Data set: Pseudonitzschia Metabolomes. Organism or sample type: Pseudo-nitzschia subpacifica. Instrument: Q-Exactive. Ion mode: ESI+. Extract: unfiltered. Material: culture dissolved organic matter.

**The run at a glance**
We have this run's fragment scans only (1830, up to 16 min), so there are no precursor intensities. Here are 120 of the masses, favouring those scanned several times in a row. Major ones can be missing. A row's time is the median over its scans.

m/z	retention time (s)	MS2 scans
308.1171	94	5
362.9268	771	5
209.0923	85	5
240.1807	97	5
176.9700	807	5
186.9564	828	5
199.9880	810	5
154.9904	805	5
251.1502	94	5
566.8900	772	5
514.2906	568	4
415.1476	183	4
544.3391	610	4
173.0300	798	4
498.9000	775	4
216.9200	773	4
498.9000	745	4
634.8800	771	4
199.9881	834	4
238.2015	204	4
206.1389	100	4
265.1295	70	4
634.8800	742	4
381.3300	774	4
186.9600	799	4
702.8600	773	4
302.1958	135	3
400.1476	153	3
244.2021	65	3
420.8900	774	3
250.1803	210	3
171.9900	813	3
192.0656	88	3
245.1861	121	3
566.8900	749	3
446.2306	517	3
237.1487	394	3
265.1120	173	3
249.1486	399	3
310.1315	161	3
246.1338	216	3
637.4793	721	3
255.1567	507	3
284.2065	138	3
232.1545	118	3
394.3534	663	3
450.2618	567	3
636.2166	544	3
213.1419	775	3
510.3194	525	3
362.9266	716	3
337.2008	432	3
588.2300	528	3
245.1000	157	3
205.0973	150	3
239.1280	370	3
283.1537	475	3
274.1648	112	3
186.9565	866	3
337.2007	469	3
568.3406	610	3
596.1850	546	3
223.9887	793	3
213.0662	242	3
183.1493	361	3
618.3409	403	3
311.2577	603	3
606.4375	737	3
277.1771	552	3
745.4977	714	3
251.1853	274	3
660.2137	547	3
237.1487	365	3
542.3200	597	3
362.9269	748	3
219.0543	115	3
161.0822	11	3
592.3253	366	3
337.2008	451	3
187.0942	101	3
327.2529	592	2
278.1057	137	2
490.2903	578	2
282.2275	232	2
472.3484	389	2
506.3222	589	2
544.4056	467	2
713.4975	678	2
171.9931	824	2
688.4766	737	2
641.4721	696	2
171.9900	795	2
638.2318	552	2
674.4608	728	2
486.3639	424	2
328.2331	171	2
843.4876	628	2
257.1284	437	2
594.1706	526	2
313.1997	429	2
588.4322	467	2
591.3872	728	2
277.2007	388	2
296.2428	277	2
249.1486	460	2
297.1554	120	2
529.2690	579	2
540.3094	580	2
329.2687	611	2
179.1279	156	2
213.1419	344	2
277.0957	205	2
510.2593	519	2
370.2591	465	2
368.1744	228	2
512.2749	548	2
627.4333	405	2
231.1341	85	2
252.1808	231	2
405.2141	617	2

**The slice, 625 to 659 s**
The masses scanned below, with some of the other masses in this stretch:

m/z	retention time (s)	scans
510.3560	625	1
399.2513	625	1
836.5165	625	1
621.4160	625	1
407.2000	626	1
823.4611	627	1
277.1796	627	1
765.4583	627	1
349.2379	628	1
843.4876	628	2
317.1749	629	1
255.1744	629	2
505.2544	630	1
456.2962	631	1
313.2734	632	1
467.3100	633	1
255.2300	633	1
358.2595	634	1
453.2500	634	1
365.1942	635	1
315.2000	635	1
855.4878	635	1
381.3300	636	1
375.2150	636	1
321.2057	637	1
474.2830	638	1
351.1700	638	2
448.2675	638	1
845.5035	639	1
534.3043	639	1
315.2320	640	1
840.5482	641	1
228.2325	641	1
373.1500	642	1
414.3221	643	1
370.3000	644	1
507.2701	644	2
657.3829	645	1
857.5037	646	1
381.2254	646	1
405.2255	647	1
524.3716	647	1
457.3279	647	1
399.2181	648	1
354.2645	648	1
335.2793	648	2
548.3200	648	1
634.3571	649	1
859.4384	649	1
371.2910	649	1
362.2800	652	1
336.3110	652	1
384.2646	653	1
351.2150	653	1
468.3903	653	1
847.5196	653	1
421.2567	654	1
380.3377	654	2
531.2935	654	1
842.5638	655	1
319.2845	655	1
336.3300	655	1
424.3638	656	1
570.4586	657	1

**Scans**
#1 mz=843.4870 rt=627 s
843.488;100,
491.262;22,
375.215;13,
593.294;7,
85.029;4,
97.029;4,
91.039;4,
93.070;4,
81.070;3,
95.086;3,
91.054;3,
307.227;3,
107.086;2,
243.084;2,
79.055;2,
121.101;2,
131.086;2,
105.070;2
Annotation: By mass alone: 131.086 C10H11+, 121.101 C9H13+, 107.086 C8H11+, 105.070 C8H9+, 97.029 C5H5O2+, 95.086 C7H11+, 93.070 C7H9+, 91.054 C7H7+, 91.039 C3H7O3+, 85.029 C4H5O2+, 81.070 C6H9+, 79.055 C6H7+. No formula scored well. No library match.

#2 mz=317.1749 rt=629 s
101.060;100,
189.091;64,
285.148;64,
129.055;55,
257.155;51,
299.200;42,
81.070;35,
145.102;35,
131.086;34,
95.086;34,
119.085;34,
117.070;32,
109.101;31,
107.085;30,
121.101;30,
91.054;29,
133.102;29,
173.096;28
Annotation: A weak lead: FA 18:7;O2 methyl ester, C19H24O4, [M+H]+.
Peak formulas, by exact mass:
m/z 285.148 C18H21O3+ loss of CH4O
m/z 257.155 C17H21O2+ loss of C2H4O2
m/z 189.091 C12H13O2+
m/z 173.096 C12H13O+
m/z 145.102 C11H13+
m/z 133.102 C10H13+
m/z 131.086 C10H11+
m/z 129.055 C6H9O3+
m/z 121.101 C9H13+
m/z 119.085 C9H11+
m/z 117.070 C9H9+
m/z 109.101 C8H13+
m/z 107.085 C8H11+
m/z 101.060 C5H9O2+
m/z 95.086 C7H11+
m/z 91.054 C7H7+
m/z 81.070 C6H9+

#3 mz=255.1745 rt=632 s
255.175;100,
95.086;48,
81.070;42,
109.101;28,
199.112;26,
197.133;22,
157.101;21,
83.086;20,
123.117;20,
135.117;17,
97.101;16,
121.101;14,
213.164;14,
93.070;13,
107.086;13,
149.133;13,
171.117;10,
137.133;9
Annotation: Composition C18H23O+; not identified further.
Peak formulas, by exact mass:
m/z 255.175 precursor
m/z 213.164 C16H21+ loss of C2H2O
m/z 199.112 C14H15O+ loss of C4H8
m/z 197.133 C15H17+ loss of C3H6O
m/z 171.117 C13H15+ loss of C5H8O
m/z 157.101 C12H13+ loss of C6H10O
m/z 149.133 C11H17+
m/z 137.133 C10H17+
m/z 135.117 C10H15+
m/z 123.117 C9H15+
m/z 121.101 C9H13+
m/z 109.101 C8H13+
m/z 107.086 C8H11+
m/z 97.101 C7H13+
m/z 95.086 C7H11+
m/z 93.070 C7H9+
m/z 83.086 C6H11+
m/z 81.070 C6H9+

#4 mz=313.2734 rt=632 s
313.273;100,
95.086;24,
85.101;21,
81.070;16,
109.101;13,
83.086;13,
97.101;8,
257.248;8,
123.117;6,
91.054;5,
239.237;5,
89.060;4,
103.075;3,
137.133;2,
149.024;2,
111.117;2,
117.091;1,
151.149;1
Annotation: Composition C19H37O3+; not identified further. Likely class: Glycerolipids.
Peak formulas, by exact mass:
m/z 313.273 precursor
m/z 257.248 C16H33O2+ loss of C3H4O
m/z 239.237 C16H31O+ loss of C3H6O2
m/z 151.149 C11H19+
m/z 137.133 C10H17+
m/z 123.117 C9H15+
m/z 117.091 C6H13O2+
m/z 111.117 C8H15+
m/z 109.101 C8H13+
m/z 103.075 C5H11O2+
m/z 97.101 C7H13+
m/z 95.086 C7H11+
m/z 91.054 C7H7+
m/z 85.101 C6H13+
m/z 83.086 C6H11+
m/z 81.070 C6H9+

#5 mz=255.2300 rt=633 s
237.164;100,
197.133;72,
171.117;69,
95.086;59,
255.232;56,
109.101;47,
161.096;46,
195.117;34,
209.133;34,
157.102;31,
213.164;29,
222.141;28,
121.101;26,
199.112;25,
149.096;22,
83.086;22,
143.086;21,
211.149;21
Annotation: By mass alone: 109.101 C8H13+. No formula scored well. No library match.

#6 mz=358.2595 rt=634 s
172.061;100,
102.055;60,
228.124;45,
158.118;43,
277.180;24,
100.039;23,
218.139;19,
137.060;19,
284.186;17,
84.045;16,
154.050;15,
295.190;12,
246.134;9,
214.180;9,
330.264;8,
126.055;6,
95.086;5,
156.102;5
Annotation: C19H36NO5+; most likely C19H35NO5 as [M+H]+. No structure assigned.
Peak formulas, by exact mass:
m/z 330.264 C18H36NO4+ loss of CO
m/z 295.190 C17H27O4+
m/z 284.186 C15H26NO4+ loss of C4H10O
m/z 277.180 C17H25O3+
m/z 246.134 C11H20NO5+
m/z 228.124 C11H18NO4+
m/z 218.139 C10H20NO4+
m/z 214.180 C12H24NO2+
m/z 172.061 C7H10NO4+
m/z 158.118 C8H16NO2+
m/z 156.102 C8H14NO2+
m/z 154.050 C7H8NO3+
m/z 137.060 C8H9O2+
m/z 126.055 C6H8NO2+
m/z 102.055 C4H8NO2+
m/z 100.039 C4H6NO2+
m/z 95.086 C7H11+
m/z 84.045 C4H6NO+

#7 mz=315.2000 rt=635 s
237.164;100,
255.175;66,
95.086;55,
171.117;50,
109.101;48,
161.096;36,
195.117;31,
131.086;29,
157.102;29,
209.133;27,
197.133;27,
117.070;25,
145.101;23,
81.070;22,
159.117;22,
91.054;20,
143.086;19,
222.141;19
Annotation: By mass alone: 109.101 C8H13+, 95.086 C7H11+, 91.054 C7H7+, 81.070 C6H9+. No formula scored well. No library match.

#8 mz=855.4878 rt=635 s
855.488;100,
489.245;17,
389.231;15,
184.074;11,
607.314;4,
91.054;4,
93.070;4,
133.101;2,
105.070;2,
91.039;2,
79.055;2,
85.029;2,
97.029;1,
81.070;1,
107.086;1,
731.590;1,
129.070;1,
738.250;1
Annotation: By mass alone: 133.101 C10H13+, 129.070 C10H9+, 105.070 C8H9+, 97.029 C5H5O2+, 93.070 C7H9+, 91.054 C7H7+, 91.039 C3H7O3+, 85.029 C4H5O2+, 81.070 C6H9+, 79.055 C6H7+. No formula scored well. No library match.

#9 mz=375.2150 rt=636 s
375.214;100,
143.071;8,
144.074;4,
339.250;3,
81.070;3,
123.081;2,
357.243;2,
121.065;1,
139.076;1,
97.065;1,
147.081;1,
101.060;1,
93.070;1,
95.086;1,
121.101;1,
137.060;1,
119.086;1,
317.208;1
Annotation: Tentative composition C20H32NaO5+.
Structure candidates for C20H32O5 [M+Na]+, most likely first:
Thromboxane A2, CCCCCC(O)C=CC1OC2CC(O2)C1CC=CCCCC(=O)O: 0.33
something else: 0.67
Peak formulas, by exact mass:
m/z 375.214 precursor
m/z 147.081 C10H11O+
m/z 143.071 C7H11O3+
m/z 139.076 C8H11O2+
m/z 137.060 C8H9O2+
m/z 123.081 C8H11O+
m/z 121.101 C9H13+
m/z 121.065 C8H9O+
m/z 119.086 C9H11+
m/z 101.060 C5H9O2+
m/z 97.065 C6H9O+
m/z 95.086 C7H11+
m/z 93.070 C7H9+
m/z 81.070 C6H9+

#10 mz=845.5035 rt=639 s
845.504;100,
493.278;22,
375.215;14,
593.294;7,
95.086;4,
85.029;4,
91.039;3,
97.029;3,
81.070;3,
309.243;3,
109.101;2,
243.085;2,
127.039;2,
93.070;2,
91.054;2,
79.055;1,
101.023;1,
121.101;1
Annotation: By mass alone: 127.039 C6H7O3+, 121.101 C9H13+, 109.101 C8H13+, 101.023 C4H5O3+, 97.029 C5H5O2+, 95.086 C7H11+, 93.070 C7H9+, 91.054 C7H7+, 91.039 C3H7O3+, 85.029 C4H5O2+, 81.070 C6H9+, 79.055 C6H7+. No formula scored well. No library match.

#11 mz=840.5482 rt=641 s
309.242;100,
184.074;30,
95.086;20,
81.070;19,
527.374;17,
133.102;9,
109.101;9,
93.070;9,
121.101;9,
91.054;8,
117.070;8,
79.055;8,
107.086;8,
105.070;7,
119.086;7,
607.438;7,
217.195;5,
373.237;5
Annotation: By mass alone: 133.102 C10H13+, 121.101 C9H13+, 119.086 C9H11+, 117.070 C9H9+, 109.101 C8H13+, 107.086 C8H11+, 105.070 C8H9+, 95.086 C7H11+, 93.070 C7H9+, 91.054 C7H7+, 81.070 C6H9+, 79.055 C6H7+. No formula scored well. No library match.

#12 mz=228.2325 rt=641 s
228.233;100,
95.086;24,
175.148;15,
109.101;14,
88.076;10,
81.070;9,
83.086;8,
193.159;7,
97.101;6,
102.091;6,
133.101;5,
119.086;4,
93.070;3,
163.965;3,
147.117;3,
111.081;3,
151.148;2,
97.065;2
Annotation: C14H30NO+; most likely C14H29NO as [M+H]+. No structure assigned.
Structure candidates for C14H29NO [M+H]+, most likely first:
Tetradecanamide, CCCCCCCCCCCCCC(N)=O: 0.17
NN-Dimethyllauramide, CCCCCCCCCCCC(=O)N(C)C: 0.04
something else: 0.79
Peak formulas, by exact mass:
m/z 228.233 precursor
m/z 151.148 C11H19+
m/z 111.081 C7H11O+
m/z 109.101 C8H13+
m/z 102.091 C5H12NO+
m/z 97.101 C7H13+
m/z 97.065 C6H9O+
m/z 95.086 C7H11+
m/z 93.070 C7H9+
m/z 88.076 C4H10NO+
m/z 83.086 C6H11+
m/z 81.070 C6H9+

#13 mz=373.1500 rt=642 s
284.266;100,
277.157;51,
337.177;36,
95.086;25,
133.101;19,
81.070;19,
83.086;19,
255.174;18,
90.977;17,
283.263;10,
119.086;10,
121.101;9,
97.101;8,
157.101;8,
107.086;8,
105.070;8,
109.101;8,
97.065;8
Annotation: By mass alone: 157.101 C12H13+, 133.101 C10H13+, 121.101 C9H13+, 119.086 C9H11+, 109.101 C8H13+, 107.086 C8H11+, 105.070 C8H9+, 97.101 C7H13+, 97.065 C6H9O+, 95.086 C7H11+, 83.086 C6H11+, 81.070 C6H9+. No formula scored well. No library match.

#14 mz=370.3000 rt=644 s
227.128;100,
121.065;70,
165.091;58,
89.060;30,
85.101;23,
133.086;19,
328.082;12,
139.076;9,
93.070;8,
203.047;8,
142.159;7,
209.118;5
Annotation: By mass alone: 165.091 C10H13O2+, 142.159 C9H20N+, 139.076 C8H11O2+, 133.086 C6H13O3+, 121.065 C8H9O+, 93.070 C7H9+, 89.060 C4H9O2+, 85.101 C6H13+. No formula scored well. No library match.

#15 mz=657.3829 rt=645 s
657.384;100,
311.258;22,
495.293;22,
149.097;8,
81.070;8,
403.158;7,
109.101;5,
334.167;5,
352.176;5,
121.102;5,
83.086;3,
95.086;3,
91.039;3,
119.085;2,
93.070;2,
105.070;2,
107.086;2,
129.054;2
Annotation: By mass alone: 149.097 C10H13O+, 129.054 C6H9O3+, 121.102 C9H13+, 119.085 C9H11+, 109.101 C8H13+, 107.086 C8H11+, 105.070 C8H9+, 95.086 C7H11+, 93.070 C7H9+, 91.039 C3H7O3+, 83.086 C6H11+, 81.070 C6H9+. No formula scored well. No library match.

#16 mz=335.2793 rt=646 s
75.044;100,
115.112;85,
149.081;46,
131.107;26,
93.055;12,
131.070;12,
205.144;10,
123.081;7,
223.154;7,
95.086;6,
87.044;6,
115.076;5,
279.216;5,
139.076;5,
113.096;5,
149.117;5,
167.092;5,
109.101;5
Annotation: C18H39O5+; most likely C18H38O5 as [M+H]+. No structure assigned. Likely class: Glycerolipids.
Peak formulas, by exact mass:
m/z 223.154 C10H23O5+
m/z 205.144 C10H21O4+
m/z 167.092 C6H15O5+
m/z 149.117 C7H17O3+
m/z 149.081 C6H13O4+
m/z 139.076 C8H11O2+
m/z 131.107 C7H15O2+
m/z 131.070 C6H11O3+
m/z 123.081 C8H11O+
m/z 115.112 C7H15O+
m/z 115.076 C6H11O2+
m/z 113.096 C7H13O+
m/z 109.101 C8H13+
m/z 95.086 C7H11+
m/z 93.055 C3H9O3+
m/z 87.044 C4H7O2+
m/z 75.044 C3H7O2+

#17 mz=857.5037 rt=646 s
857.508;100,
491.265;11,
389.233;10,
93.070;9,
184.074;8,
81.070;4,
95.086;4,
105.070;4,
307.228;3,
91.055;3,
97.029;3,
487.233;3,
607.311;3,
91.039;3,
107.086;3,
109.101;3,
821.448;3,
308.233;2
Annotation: By mass alone: 109.101 C8H13+, 107.086 C8H11+, 105.070 C8H9+, 97.029 C5H5O2+, 95.086 C7H11+, 93.070 C7H9+, 91.055 C7H7+, 91.039 C3H7O3+, 81.070 C6H9+. No formula scored well. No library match.

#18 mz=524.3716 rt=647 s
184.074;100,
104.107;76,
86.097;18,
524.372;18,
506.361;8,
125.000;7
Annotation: [M+H]+ of LPC 18:0, C26H54NO7P (rule-based lipid annotation). Branching and the place of the chain on the backbone are not determined.
Peak formulas, by exact mass:
m/z 524.372 precursor
m/z 506.361 C26H53NO6P+ loss of H2O
m/z 184.074 C5H15NO4P+
m/z 125.000 C2H6O4P+
m/z 104.107 C5H14NO+
m/z 86.097 C5H12N+

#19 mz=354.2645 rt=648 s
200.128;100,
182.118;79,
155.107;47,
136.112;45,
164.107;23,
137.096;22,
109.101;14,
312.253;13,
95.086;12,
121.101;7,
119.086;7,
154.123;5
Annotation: Composition C20H36NO4+; not identified further.
Peak formulas, by exact mass:
m/z 312.253 C18H34NO3+ loss of C2H2O
m/z 200.128 C10H18NO3+
m/z 182.118 C10H16NO2+
m/z 164.107 C10H14NO+
m/z 155.107 C9H15O2+
m/z 154.123 C9H16NO+
m/z 137.096 C9H13O+
m/z 136.112 C9H14N+
m/z 121.101 C9H13+
m/z 119.086 C9H11+
m/z 109.101 C8H13+
m/z 95.086 C7H11+

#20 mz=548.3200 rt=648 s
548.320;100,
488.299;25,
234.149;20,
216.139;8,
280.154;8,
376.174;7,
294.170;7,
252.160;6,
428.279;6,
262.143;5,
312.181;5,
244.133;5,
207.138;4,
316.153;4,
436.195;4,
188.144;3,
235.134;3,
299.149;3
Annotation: C28H47NNaO8+; most likely C28H47NO8 as [M+Na]+. No structure assigned.
Peak formulas, by exact mass:
m/z 548.320 precursor
m/z 488.299 C26H43NNaO6+ loss of C2H4O2
m/z 436.195 C20H31NNaO8+
m/z 428.279 C24H39NNaO4+
m/z 376.174 C18H27NNaO6+
m/z 316.153 C16H23NNaO4+
m/z 312.181 C16H26NO5+
m/z 299.149 C15H23O6+
m/z 294.170 C16H24NO4+
m/z 280.154 C15H22NO4+
m/z 262.143 C15H20NO3+
m/z 252.160 C14H22NO3+
m/z 244.133 C15H18NO2+
m/z 235.134 C14H19O3+
m/z 234.149 C14H20NO2+
m/z 216.139 C14H18NO+
m/z 207.138 C13H19O2+
m/z 188.144 C13H18N+

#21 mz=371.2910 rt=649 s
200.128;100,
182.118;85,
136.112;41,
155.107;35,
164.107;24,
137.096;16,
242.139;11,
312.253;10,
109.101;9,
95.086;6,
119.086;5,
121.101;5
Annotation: Composition C20H39N2O4+; not identified further.
Peak formulas, by exact mass:
m/z 312.253 C18H34NO3+ loss of C2H5NO
m/z 242.139 C12H20NO4+
m/z 200.128 C10H18NO3+
m/z 182.118 C10H16NO2+
m/z 164.107 C10H14NO+
m/z 155.107 C9H15O2+
m/z 137.096 C9H13O+
m/z 136.112 C9H14N+
m/z 121.101 C9H13+
m/z 119.086 C9H11+
m/z 109.101 C8H13+
m/z 95.086 C7H11+

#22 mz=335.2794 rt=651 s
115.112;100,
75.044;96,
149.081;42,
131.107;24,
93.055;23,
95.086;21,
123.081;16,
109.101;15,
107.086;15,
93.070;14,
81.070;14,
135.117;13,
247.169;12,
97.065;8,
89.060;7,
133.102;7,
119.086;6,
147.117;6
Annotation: C18H39O5+; most likely C18H38O5 as [M+H]+. No structure assigned.
Peak formulas, by exact mass:
m/z 149.081 C6H13O4+
m/z 147.117 C11H15+
m/z 135.117 C10H15+
m/z 133.102 C10H13+
m/z 131.107 C7H15O2+
m/z 123.081 C8H11O+
m/z 119.086 C9H11+
m/z 115.112 C7H15O+
m/z 109.101 C8H13+
m/z 107.086 C8H11+
m/z 97.065 C6H9O+
m/z 95.086 C7H11+
m/z 93.070 C7H9+
m/z 93.055 C3H9O3+
m/z 81.070 C6H9+
m/z 75.044 C3H7O2+

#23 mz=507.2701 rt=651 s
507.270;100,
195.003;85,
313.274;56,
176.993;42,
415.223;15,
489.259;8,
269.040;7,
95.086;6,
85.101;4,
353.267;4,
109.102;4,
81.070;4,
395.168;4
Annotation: [M+Na]+ of LPG 16:0, C22H45O9P.
Peak formulas, by exact mass:
m/z 507.270 precursor
m/z 489.259 C22H43NaO8P+ loss of H2O
m/z 415.223 C19H37NaO6P+ loss of C3H8O3
m/z 353.267 C19H38NaO4+
m/z 313.274 C19H37O3+
m/z 195.003 C3H9NaO6P+
m/z 176.993 C3H7NaO5P+
m/z 109.102 C8H13+
m/z 95.086 C7H11+
m/z 85.101 C6H13+
m/z 81.070 C6H9+

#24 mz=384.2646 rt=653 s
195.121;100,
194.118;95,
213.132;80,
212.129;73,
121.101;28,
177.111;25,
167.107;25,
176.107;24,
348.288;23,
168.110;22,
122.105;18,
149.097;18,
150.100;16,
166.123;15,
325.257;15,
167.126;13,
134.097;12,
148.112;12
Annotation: Losses from the precursor: HCl to 348.288. By mass alone: 167.107 C10H15O2+, 166.123 C10H16NO+, 149.097 C10H13O+, 148.112 C10H14N+, 134.097 C9H12N+, 121.101 C9H13+. No formula scored well. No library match.

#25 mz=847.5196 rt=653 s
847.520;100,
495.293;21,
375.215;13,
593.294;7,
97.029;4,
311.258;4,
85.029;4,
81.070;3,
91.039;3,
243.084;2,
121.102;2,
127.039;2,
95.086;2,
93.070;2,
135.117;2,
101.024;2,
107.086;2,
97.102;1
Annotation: By mass alone: 135.117 C10H15+, 127.039 C6H7O3+, 121.102 C9H13+, 107.086 C8H11+, 101.024 C4H5O3+, 97.102 C7H13+, 97.029 C5H5O2+, 95.086 C7H11+, 93.070 C7H9+, 91.039 C3H7O3+, 85.029 C4H5O2+, 81.070 C6H9+. No formula scored well. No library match.

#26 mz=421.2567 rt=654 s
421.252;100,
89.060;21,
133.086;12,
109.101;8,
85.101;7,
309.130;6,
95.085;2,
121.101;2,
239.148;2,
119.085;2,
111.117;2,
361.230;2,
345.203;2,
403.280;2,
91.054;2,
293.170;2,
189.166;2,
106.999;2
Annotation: By mass alone: 133.086 C6H13O3+, 121.101 C9H13+, 119.085 C9H11+, 111.117 C8H15+, 109.101 C8H13+, 95.085 C7H11+, 91.054 C7H7+, 89.060 C4H9O2+, 85.101 C6H13+. Tentative formulas, best first: C22H38NaO6+ 0.29. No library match.

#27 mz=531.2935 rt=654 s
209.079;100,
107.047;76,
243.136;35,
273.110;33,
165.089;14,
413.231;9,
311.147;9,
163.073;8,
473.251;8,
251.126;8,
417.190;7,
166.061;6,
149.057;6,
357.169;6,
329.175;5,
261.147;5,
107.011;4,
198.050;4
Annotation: Tentative composition C28H44NaO8+.
Peak formulas, by exact mass:
m/z 473.251 C25H38NaO7+ loss of C3H6O
m/z 417.190 C21H30NaO7+
m/z 413.231 C23H34NaO5+
m/z 357.169 C19H26NaO5+
m/z 329.175 C20H25O4+
m/z 311.147 C14H24NaO6+
m/z 273.110 C14H18NaO4+
m/z 261.147 C14H22NaO3+
m/z 251.126 C12H20NaO4+
m/z 243.136 C14H20NaO2+
m/z 209.079 C9H14NaO4+
m/z 165.089 C8H14NaO2+
m/z 163.073 C8H12NaO2+
m/z 149.057 C7H10NaO2+
m/z 107.047 C5H8NaO+
m/z 107.011 C4H4NaO2+

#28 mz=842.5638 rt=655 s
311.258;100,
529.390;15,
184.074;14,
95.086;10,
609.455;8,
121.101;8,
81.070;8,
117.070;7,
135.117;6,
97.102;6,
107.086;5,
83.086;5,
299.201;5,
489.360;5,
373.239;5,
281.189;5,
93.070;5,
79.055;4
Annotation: By mass alone: 135.117 C10H15+, 121.101 C9H13+, 117.070 C9H9+, 107.086 C8H11+, 97.102 C7H13+, 95.086 C7H11+, 83.086 C6H11+, 81.070 C6H9+. No formula scored well. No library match.

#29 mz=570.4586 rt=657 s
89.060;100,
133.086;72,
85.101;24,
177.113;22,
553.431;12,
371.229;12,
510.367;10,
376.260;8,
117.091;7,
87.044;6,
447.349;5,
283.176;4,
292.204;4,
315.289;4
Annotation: Level 3: related to the [M+NH4]+ ion of Polidocanol, CCCCCCCCCCCCOCCOCCOCCOCCOCCOCCOCCOCCOCCO, with -CH2O (-30.0106 Da). That gives C29H60O9 ([M+NH4]+). Treat the relationship as a lead only.
Peak formulas, by exact mass:
m/z 553.431 C29H61O9+ loss of NH3
m/z 371.229 C16H35O9+
m/z 283.176 C12H27O7+
m/z 177.113 C8H17O4+
m/z 133.086 C6H13O3+
m/z 117.091 C6H13O2+
m/z 89.060 C4H9O2+
m/z 87.044 C4H7O2+
m/z 85.101 C6H13+

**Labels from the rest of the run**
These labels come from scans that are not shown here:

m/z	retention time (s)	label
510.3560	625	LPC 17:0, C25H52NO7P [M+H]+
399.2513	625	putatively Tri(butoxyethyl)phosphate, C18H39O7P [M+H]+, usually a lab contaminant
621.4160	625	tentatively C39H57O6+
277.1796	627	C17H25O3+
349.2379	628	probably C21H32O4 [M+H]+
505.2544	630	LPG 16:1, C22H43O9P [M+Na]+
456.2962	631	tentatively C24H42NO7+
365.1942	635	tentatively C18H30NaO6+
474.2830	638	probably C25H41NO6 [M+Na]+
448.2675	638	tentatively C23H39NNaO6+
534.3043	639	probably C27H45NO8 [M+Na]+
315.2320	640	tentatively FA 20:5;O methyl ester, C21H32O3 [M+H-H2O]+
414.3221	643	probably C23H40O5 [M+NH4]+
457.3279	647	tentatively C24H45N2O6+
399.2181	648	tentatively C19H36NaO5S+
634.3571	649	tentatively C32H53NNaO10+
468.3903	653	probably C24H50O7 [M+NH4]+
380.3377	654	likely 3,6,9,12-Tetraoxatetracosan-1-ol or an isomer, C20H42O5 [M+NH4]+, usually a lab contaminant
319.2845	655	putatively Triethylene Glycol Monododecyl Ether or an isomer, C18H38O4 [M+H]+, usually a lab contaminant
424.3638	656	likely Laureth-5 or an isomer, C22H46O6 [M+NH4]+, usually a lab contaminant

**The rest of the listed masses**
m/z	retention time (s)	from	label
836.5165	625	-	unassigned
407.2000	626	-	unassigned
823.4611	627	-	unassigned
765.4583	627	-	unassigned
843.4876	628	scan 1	unassigned
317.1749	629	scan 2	tentatively FA 18:7;O2 methyl ester, C19H24O4 [M+H]+
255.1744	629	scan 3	C18H23O+
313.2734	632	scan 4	C19H37O3+
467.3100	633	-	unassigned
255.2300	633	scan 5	unassigned
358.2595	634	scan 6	probably C19H35NO5 [M+H]+
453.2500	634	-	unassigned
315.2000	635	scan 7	unassigned
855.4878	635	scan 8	unassigned
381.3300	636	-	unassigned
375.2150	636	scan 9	tentatively C20H32NaO5+
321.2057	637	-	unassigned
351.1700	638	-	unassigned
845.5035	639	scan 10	unassigned
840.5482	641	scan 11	unassigned
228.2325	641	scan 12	probably C14H29NO [M+H]+
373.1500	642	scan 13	unassigned
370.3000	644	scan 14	unassigned
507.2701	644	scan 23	LPG 16:0, C22H45O9P [M+Na]+
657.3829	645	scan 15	unassigned
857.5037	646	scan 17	unassigned
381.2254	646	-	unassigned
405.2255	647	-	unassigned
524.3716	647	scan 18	LPC 18:0, C26H54NO7P [M+H]+
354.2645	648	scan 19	C20H36NO4+
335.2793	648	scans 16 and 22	probably C18H38O5 [M+H]+
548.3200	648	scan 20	probably C28H47NO8 [M+Na]+
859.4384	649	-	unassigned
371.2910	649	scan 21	C20H39N2O4+
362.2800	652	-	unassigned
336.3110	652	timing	probably [M+NH4]+ of the molecule that gives 319.2845 (putatively Triethylene Glycol Monododecyl Ether or an isomer), usually a lab contaminant
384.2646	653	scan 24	unassigned
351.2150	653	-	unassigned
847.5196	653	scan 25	unassigned
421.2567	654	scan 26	unassigned
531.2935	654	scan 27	tentatively C28H44NaO8+
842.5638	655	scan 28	unassigned
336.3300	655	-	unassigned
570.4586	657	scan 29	probably C29H60O9 [M+NH4]+, in a PEG-type series, so probably a contaminant

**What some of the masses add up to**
- At 655 s, 2 masses probably come from one molecule, putatively Triethylene Glycol Monododecyl Ether or an isomer (C18H38O4), usually a lab contaminant: 319.2845 [M+H]+ and 336.3110 [M+NH4]+.